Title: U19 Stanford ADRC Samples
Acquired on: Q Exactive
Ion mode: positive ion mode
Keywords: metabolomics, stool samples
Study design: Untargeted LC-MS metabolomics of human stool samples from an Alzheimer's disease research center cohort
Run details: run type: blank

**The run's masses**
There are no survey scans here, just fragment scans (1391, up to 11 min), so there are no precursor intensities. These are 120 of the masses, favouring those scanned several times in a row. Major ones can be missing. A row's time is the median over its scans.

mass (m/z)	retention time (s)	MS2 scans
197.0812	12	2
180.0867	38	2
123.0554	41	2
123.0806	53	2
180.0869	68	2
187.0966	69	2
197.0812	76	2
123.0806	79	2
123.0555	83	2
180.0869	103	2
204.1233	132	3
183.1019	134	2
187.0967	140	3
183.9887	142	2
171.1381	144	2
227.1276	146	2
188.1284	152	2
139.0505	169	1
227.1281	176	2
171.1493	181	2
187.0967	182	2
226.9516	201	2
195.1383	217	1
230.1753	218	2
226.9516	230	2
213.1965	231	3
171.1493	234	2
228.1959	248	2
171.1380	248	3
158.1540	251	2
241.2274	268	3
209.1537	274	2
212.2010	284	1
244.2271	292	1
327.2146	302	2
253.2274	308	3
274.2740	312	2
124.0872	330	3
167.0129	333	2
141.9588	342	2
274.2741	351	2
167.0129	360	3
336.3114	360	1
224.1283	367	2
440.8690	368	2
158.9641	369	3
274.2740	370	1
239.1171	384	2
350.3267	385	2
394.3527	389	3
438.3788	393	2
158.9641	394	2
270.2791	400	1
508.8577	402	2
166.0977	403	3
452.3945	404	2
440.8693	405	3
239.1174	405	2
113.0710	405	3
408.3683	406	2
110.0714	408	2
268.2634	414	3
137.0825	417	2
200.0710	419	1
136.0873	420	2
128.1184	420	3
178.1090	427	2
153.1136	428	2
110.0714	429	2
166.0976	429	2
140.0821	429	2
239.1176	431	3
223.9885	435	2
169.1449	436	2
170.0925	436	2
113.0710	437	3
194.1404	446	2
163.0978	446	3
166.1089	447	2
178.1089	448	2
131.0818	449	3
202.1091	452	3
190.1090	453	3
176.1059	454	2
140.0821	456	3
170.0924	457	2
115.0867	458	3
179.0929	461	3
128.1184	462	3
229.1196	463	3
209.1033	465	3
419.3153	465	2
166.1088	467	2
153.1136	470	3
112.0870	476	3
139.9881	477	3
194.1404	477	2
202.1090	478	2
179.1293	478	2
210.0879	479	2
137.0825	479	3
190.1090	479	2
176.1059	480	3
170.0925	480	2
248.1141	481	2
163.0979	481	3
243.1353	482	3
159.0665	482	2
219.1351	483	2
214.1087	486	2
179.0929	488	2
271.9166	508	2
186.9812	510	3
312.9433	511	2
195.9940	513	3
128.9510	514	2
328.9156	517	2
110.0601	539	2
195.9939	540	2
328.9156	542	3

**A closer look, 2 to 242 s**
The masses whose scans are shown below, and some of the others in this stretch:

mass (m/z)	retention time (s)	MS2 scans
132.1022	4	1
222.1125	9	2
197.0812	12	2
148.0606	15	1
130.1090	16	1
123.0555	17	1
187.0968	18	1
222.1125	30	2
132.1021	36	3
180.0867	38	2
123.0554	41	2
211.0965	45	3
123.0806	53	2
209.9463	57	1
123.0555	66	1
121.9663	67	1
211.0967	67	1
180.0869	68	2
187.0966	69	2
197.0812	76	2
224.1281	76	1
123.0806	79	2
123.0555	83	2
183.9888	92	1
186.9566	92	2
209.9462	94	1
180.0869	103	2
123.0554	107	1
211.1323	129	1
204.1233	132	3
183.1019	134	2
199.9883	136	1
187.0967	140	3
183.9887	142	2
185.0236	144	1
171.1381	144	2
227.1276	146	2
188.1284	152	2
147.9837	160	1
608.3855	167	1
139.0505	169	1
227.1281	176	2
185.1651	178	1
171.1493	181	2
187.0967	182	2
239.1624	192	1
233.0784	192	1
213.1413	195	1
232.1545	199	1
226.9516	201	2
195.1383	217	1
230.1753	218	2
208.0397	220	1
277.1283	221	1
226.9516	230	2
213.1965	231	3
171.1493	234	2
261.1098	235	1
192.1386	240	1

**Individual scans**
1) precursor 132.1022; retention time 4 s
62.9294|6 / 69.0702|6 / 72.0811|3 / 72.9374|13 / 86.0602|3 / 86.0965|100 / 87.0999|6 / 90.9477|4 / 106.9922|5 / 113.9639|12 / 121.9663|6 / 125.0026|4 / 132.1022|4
Ion C6H14NO2+, likely [M+H]+ of C6H13NO2; structure open.
Ranked candidates for C6H13NO2 [M+H]+:
  0.14 Leucine, CC(C)CC(N)C(=O)O
  0.12 Isoleucine, CCC(C)C(N)C(=O)O
  0.05 Norleucine, CCCCC(N)C(=O)O
  0.69 not listed
Fragment ions:
  m/z 69.0702 C5H9+ (CH5NO2 lost)
  m/z 86.0965 C5H12N+ (CH2O2 lost)
  m/z 132.1022 C6H14NO2+ (precursor)

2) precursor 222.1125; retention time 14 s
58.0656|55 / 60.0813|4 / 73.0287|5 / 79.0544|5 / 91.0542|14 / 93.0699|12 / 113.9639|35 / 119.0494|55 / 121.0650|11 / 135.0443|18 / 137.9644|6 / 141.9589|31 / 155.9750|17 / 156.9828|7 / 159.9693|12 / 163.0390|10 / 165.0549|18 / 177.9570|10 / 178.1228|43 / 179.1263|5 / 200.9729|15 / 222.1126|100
The ion is C12H16NO3+.
Fragment ions:
  m/z 58.0656 C3H8N+
  m/z 60.0813 C3H10N+
  m/z 73.0287 C3H5O2+
  m/z 79.0544 C6H7+
  m/z 91.0542 C7H7+
  m/z 93.0699 C7H9+
  m/z 119.0494 C8H7O+
  m/z 121.0650 C8H9O+
  m/z 135.0443 C8H7O2+ (C4H9NO lost)
  m/z 163.0390 C9H7O3+ (C3H9N lost)
  m/z 165.0549 C9H9O3+ (C3H7N lost)
  m/z 178.1228 C11H16NO+ (CO2 lost)
  m/z 222.1126 C12H16NO3+ (precursor)

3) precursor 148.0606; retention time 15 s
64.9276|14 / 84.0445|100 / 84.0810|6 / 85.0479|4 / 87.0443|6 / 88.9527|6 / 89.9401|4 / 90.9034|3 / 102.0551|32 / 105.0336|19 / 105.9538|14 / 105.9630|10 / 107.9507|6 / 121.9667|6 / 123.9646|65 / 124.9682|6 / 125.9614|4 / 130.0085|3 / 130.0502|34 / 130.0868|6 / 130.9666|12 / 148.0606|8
Best structure, with high confidence: glutamic acid, NC(CCC(=O)O)C(=O)O (C5H9NO4, [M+H]+).
Ranked candidates for C5H9NO4 [M+H]+:
  0.91 glutamic acid, NC(CCC(=O)O)C(=O)O
  0.09 not listed
Fragment ions:
  m/z 84.0445 C4H6NO+ (CH2O2 + H2O lost)
  m/z 87.0443 C4H7O2+ (CH3NO2 lost)
  m/z 102.0551 C4H8NO2+ (CH2O2 lost)
  m/z 130.0502 C5H8NO3+ (H2O lost)
  m/z 148.0606 C5H10NO4+ (precursor)

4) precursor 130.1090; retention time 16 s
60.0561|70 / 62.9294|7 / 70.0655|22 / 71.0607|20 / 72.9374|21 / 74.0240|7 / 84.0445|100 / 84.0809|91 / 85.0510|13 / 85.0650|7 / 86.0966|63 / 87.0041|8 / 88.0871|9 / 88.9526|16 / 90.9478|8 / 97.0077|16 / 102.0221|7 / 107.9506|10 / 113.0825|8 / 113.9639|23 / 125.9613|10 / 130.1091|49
Ion C4H12N5+, likely [M+H]+ of C4H11N5; structure open. Some main peaks are unassigned, so the spectrum may be mixed.

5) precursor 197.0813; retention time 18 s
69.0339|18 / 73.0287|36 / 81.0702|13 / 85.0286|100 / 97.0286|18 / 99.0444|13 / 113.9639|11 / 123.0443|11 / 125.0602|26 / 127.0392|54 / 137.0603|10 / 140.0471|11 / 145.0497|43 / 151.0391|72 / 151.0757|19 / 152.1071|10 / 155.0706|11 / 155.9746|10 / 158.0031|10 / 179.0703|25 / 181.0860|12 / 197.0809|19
Ion C10H13O4+; neutral C10H12O4, RDBE 5; structure open.
Fragment ions:
  m/z 69.0339 C4H5O+
  m/z 73.0287 C3H5O2+
  m/z 81.0702 C6H9+
  m/z 85.0286 C4H5O2+
  m/z 97.0286 C5H5O2+
  m/z 99.0444 C5H7O2+ (C5H6O2 lost)
  m/z 123.0443 C7H7O2+ (C3H6O2 lost)
  m/z 125.0602 C7H9O2+ (C3H4O2 lost)
  m/z 127.0392 C6H7O3+ (C4H6O lost)
  m/z 137.0603 C8H9O2+ (C2H4O2 lost)
  m/z 140.0471 C7H8O3+•
  m/z 145.0497 C6H9O4+ (C4H4 lost)
  m/z 151.0391 C8H7O3+ (C2H6O lost)
  m/z 151.0757 C9H11O2+ (CH2O2 lost)
  m/z 155.0706 C8H11O3+ (C2H2O lost)
  m/z 179.0703 C10H11O3+ (H2O lost)
  m/z 197.0809 C10H13O4+ (precursor)

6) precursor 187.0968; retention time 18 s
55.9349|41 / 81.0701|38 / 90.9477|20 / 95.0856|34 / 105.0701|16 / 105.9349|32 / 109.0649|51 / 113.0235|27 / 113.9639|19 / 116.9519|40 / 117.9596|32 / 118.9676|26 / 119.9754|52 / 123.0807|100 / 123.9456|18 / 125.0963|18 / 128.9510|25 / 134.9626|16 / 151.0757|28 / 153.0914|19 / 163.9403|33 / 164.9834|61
Ion C9H15O4+, likely [M+H]+ of C9H14O4; structure open. Some main peaks are unassigned, so the spectrum may be mixed.

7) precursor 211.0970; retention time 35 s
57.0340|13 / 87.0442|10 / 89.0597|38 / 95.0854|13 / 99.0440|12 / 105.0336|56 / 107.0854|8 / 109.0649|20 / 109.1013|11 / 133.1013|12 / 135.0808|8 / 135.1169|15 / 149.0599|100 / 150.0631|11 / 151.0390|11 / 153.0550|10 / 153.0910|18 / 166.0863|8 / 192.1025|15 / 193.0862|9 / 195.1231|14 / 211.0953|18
The ion is C11H15O4+.
Fragment ions:
  m/z 57.0340 C3H5O+
  m/z 87.0442 C4H7O2+
  m/z 89.0597 C4H9O2+
  m/z 95.0854 C7H11+
  m/z 99.0440 C5H7O2+
  m/z 105.0336 C7H5O+
  m/z 107.0854 C8H11+
  m/z 109.0649 C7H9O+
  m/z 109.1013 C8H13+
  m/z 133.1013 C10H13+ (CH2O4 lost)
  m/z 135.0808 C9H11O+ (C2H4O3 lost)
  m/z 149.0599 C9H9O2+ (C2H6O2 lost)
  m/z 151.0390 C8H7O3+ (C3H8O lost)
  m/z 153.0550 C8H9O3+ (C3H6O lost)
  m/z 153.0910 C9H13O2+ (C2H2O2 lost)
  m/z 193.0862 C11H13O3+ (H2O lost)
  m/z 211.0953 C11H15O4+ (precursor)

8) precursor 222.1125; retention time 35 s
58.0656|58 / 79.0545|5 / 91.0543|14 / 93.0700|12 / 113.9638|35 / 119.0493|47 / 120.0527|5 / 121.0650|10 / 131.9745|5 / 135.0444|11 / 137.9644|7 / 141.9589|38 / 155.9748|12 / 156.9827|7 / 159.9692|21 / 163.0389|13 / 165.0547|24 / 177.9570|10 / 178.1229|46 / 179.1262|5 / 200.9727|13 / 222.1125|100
The ion is C12H16NO3+.
Fragment ions:
  m/z 58.0656 C3H8N+
  m/z 79.0545 C6H7+
  m/z 91.0543 C7H7+
  m/z 93.0700 C7H9+
  m/z 119.0493 C8H7O+
  m/z 121.0650 C8H9O+
  m/z 135.0444 C8H7O2+ (C4H9NO lost)
  m/z 163.0389 C9H7O3+ (C3H9N lost)
  m/z 165.0547 C9H9O3+ (C3H7N lost)
  m/z 178.1229 C11H16NO+ (CO2 lost)
  m/z 222.1125 C12H16NO3+ (precursor)

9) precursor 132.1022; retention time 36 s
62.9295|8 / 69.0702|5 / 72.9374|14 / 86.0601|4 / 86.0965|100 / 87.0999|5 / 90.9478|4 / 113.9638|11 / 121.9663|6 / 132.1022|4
Ion C6H14NO2+, likely [M+H]+ of C6H13NO2; structure open. Class: Carboxylic acids and derivatives.
Ranked candidates for C6H13NO2 [M+H]+:
  0.20 Leucine, CC(C)CC(N)C(=O)O
  0.13 Isoleucine, CCC(C)C(N)C(=O)O
  0.67 not listed
Fragment ions:
  m/z 69.0702 C5H9+ (CH5NO2 lost)
  m/z 86.0965 C5H12N+ (CH2O2 lost)
  m/z 132.1022 C6H14NO2+ (precursor)

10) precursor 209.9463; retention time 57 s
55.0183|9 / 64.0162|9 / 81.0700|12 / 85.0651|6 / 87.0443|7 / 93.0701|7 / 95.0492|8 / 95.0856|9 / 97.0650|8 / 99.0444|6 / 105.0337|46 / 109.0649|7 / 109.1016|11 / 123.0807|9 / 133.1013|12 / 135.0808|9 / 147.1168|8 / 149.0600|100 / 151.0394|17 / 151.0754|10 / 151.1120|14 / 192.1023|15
Formula: undetermined. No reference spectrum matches.

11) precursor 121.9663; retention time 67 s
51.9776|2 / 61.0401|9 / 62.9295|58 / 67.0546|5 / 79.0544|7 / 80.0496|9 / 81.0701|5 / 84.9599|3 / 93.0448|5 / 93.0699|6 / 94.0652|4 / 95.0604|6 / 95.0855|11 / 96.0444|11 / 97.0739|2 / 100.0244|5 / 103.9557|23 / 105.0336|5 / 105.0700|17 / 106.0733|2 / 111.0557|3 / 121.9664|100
Mass differences fit H2O to 103.9557. Formula: undetermined. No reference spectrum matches.

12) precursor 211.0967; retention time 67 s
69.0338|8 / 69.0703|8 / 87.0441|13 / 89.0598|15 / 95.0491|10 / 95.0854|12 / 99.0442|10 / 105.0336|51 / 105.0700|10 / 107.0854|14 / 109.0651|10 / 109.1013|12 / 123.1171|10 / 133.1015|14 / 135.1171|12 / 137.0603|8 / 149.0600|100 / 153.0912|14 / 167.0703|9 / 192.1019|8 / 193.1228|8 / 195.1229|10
Ion C11H15O4+, likely [M+H]+ of C11H14O4; structure open.
Ranked candidates for C11H14O4 [M+H]+:
  0.31 2-(2-Hydroxyethoxy)ethyl benzoate, O=C(OCCOCCO)c1ccccc1
  0.03 2-hydroxy-2-(1-hydroxyethoxy)-1-phenylpropan-1-one, CC(O)OC(C)(O)C(=O)c1ccccc1
  0.66 not listed
Fragment ions:
  m/z 69.0338 C4H5O+
  m/z 69.0703 C5H9+
  m/z 87.0441 C4H7O2+
  m/z 89.0598 C4H9O2+
  m/z 95.0491 C6H7O+
  m/z 95.0854 C7H11+
  m/z 99.0442 C5H7O2+
  m/z 105.0336 C7H5O+
  m/z 105.0700 C8H9+
  m/z 107.0854 C8H11+
  m/z 109.0651 C7H9O+
  m/z 109.1013 C8H13+
  m/z 123.1171 C9H15+ (C2O4 lost)
  m/z 133.1015 C10H13+ (CH2O4 lost)
  m/z 137.0603 C8H9O2+ (C3H6O2 lost)
  m/z 149.0600 C9H9O2+ (C2H6O2 lost)
  m/z 153.0912 C9H13O2+ (C2H2O2 lost)
  m/z 167.0703 C9H11O3+ (C2H4O lost)

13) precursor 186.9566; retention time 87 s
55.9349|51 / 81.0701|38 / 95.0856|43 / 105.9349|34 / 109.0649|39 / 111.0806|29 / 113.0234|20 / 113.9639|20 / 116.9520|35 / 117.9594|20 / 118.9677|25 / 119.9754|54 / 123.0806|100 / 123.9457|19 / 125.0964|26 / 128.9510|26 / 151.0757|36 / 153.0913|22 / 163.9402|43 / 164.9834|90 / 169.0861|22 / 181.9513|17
Likely inorganic or metal-containing ion.

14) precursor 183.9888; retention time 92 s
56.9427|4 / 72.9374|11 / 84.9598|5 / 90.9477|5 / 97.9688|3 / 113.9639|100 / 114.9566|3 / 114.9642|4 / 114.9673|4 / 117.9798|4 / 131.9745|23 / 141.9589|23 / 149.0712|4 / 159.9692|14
Likely inorganic or metal-containing ion.

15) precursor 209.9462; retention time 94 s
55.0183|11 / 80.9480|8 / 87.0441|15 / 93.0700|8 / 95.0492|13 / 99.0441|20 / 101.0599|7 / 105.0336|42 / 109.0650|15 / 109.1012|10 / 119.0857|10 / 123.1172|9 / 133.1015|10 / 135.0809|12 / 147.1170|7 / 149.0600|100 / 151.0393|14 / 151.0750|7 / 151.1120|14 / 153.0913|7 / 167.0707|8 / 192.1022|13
Formula: undetermined. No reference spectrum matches.

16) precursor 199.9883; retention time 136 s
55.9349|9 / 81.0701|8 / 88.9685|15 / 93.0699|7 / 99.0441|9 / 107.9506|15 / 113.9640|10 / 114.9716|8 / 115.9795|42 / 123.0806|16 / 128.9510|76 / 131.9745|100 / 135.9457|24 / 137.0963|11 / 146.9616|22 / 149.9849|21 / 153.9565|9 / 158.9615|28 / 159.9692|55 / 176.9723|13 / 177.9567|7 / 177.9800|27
Likely inorganic or metal-containing ion.

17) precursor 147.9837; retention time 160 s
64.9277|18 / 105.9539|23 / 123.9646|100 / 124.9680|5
Likely inorganic or metal-containing ion.

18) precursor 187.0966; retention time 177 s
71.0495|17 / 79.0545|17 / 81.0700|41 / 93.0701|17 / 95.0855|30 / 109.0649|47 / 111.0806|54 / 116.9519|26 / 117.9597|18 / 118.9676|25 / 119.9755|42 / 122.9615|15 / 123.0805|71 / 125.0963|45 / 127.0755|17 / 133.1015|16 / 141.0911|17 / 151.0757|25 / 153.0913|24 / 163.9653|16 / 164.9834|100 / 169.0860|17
Ion C9H15O4+, likely [M+H]+ of C9H14O4; structure open.
Fragment ions:
  m/z 71.0495 C4H7O+
  m/z 79.0545 C6H7+
  m/z 81.0700 C6H9+
  m/z 93.0701 C7H9+ (C2H6O4 lost)
  m/z 95.0855 C7H11+ (C2H4O4 lost)
  m/z 109.0649 C7H9O+ (C2H6O3 lost)
  m/z 111.0806 C7H11O+ (C2H4O3 lost)
  m/z 123.0805 C8H11O+ (CH2O2 + H2O lost)
  m/z 125.0963 C8H13O+ (CH2O3 lost)
  m/z 127.0755 C7H11O2+ (C2H4O2 lost)
  m/z 141.0911 C8H13O2+ (CH2O2 lost)
  m/z 151.0757 C9H11O2+ (2 H2O lost)
  m/z 169.0860 C9H13O3+ (H2O lost)

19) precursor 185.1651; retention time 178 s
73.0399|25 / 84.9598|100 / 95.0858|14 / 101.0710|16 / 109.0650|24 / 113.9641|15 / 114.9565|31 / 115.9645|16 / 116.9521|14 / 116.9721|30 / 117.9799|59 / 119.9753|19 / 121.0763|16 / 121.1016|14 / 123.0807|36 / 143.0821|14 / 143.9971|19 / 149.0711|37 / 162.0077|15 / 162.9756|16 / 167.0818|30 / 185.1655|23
Low-mass fragments fit 101.0710 C4H9N2O+, 95.0858 C7H11+, 73.0399 C2H5N2O+. Formula: undetermined. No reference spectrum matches.

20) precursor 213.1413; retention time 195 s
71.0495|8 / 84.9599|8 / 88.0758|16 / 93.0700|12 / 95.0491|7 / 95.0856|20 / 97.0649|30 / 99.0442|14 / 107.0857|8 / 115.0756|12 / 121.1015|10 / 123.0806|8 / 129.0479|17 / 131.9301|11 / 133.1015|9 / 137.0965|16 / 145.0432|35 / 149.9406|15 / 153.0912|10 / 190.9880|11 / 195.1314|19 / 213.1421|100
Mass differences fit H2O to 195.1314. Low-mass fragments fit 121.1015 C9H13+, 107.0857 C8H11+, 95.0856 C7H11+, 93.0700 C7H9+. Formula: undetermined. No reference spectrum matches.

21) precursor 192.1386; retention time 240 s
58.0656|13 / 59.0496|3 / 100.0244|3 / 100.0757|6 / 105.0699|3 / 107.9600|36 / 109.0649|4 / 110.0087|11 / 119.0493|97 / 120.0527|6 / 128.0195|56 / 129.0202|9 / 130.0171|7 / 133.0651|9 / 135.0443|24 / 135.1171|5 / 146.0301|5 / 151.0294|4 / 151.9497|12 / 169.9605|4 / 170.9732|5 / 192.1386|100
[M+H]+ of C12H17NO, probably DEET, CCN(CC)C(=O)c1cccc(C)c1.

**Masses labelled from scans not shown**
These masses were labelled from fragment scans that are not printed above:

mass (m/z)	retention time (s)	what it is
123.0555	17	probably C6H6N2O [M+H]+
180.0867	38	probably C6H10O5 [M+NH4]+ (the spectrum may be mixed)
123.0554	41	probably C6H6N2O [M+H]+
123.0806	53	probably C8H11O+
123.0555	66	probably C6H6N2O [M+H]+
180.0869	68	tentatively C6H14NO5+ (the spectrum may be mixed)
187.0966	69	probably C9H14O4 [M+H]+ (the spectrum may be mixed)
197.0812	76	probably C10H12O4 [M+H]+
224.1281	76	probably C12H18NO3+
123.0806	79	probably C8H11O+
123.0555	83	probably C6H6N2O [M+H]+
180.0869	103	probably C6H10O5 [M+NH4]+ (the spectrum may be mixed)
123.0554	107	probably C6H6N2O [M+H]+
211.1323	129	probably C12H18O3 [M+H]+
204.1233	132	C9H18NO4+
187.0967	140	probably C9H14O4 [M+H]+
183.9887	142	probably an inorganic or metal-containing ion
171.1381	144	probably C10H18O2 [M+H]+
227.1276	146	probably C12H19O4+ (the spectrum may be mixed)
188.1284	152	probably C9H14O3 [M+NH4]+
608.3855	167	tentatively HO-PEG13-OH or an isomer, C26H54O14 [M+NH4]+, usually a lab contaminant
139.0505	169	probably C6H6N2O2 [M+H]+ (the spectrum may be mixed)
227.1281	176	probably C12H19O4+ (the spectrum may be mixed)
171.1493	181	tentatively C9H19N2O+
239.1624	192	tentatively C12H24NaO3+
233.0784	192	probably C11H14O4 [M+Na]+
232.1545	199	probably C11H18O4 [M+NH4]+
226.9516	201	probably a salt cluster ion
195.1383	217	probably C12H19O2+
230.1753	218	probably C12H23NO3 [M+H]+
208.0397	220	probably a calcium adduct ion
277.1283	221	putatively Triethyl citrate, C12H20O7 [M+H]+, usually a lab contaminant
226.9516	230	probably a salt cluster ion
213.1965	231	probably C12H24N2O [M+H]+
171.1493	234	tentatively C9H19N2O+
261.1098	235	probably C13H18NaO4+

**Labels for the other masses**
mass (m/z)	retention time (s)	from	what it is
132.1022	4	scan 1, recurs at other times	probably C6H13NO2 [M+H]+ (perhaps background, or a peak's tail)
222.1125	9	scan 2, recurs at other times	C12H16NO3+ (perhaps background, or a peak's tail)
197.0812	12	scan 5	C10H13O4+
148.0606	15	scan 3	glutamic acid, C5H9NO4 [M+H]+
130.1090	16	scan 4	probably C4H11N5 [M+H]+ (the spectrum may be mixed)
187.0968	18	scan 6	probably C9H14O4 [M+H]+ (the spectrum may be mixed)
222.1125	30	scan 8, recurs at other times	C12H16NO3+ (perhaps background, or a peak's tail)
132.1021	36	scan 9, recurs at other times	probably C6H13NO2 [M+H]+ (perhaps background, or a peak's tail)
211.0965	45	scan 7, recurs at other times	C11H15O4+ (perhaps background, or a peak's tail)
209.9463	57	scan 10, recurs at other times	unknown (perhaps background, or a peak's tail)
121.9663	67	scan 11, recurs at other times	unknown (perhaps background, or a peak's tail)
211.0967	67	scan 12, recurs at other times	probably C11H14O4 [M+H]+ (perhaps background, or a peak's tail)
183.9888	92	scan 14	probably an inorganic or metal-containing ion
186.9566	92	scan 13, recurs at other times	probably an inorganic or metal-containing ion (perhaps background, or a peak's tail)
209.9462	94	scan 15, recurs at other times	unknown (perhaps background, or a peak's tail)
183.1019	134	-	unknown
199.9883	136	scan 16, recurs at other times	probably an inorganic or metal-containing ion (perhaps background, or a peak's tail)
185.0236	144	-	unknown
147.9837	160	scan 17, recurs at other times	probably an inorganic or metal-containing ion (perhaps background, or a peak's tail)
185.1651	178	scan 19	unknown
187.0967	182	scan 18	probably C9H14O4 [M+H]+
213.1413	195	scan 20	unknown
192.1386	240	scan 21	likely DEET, C12H17NO [M+H]+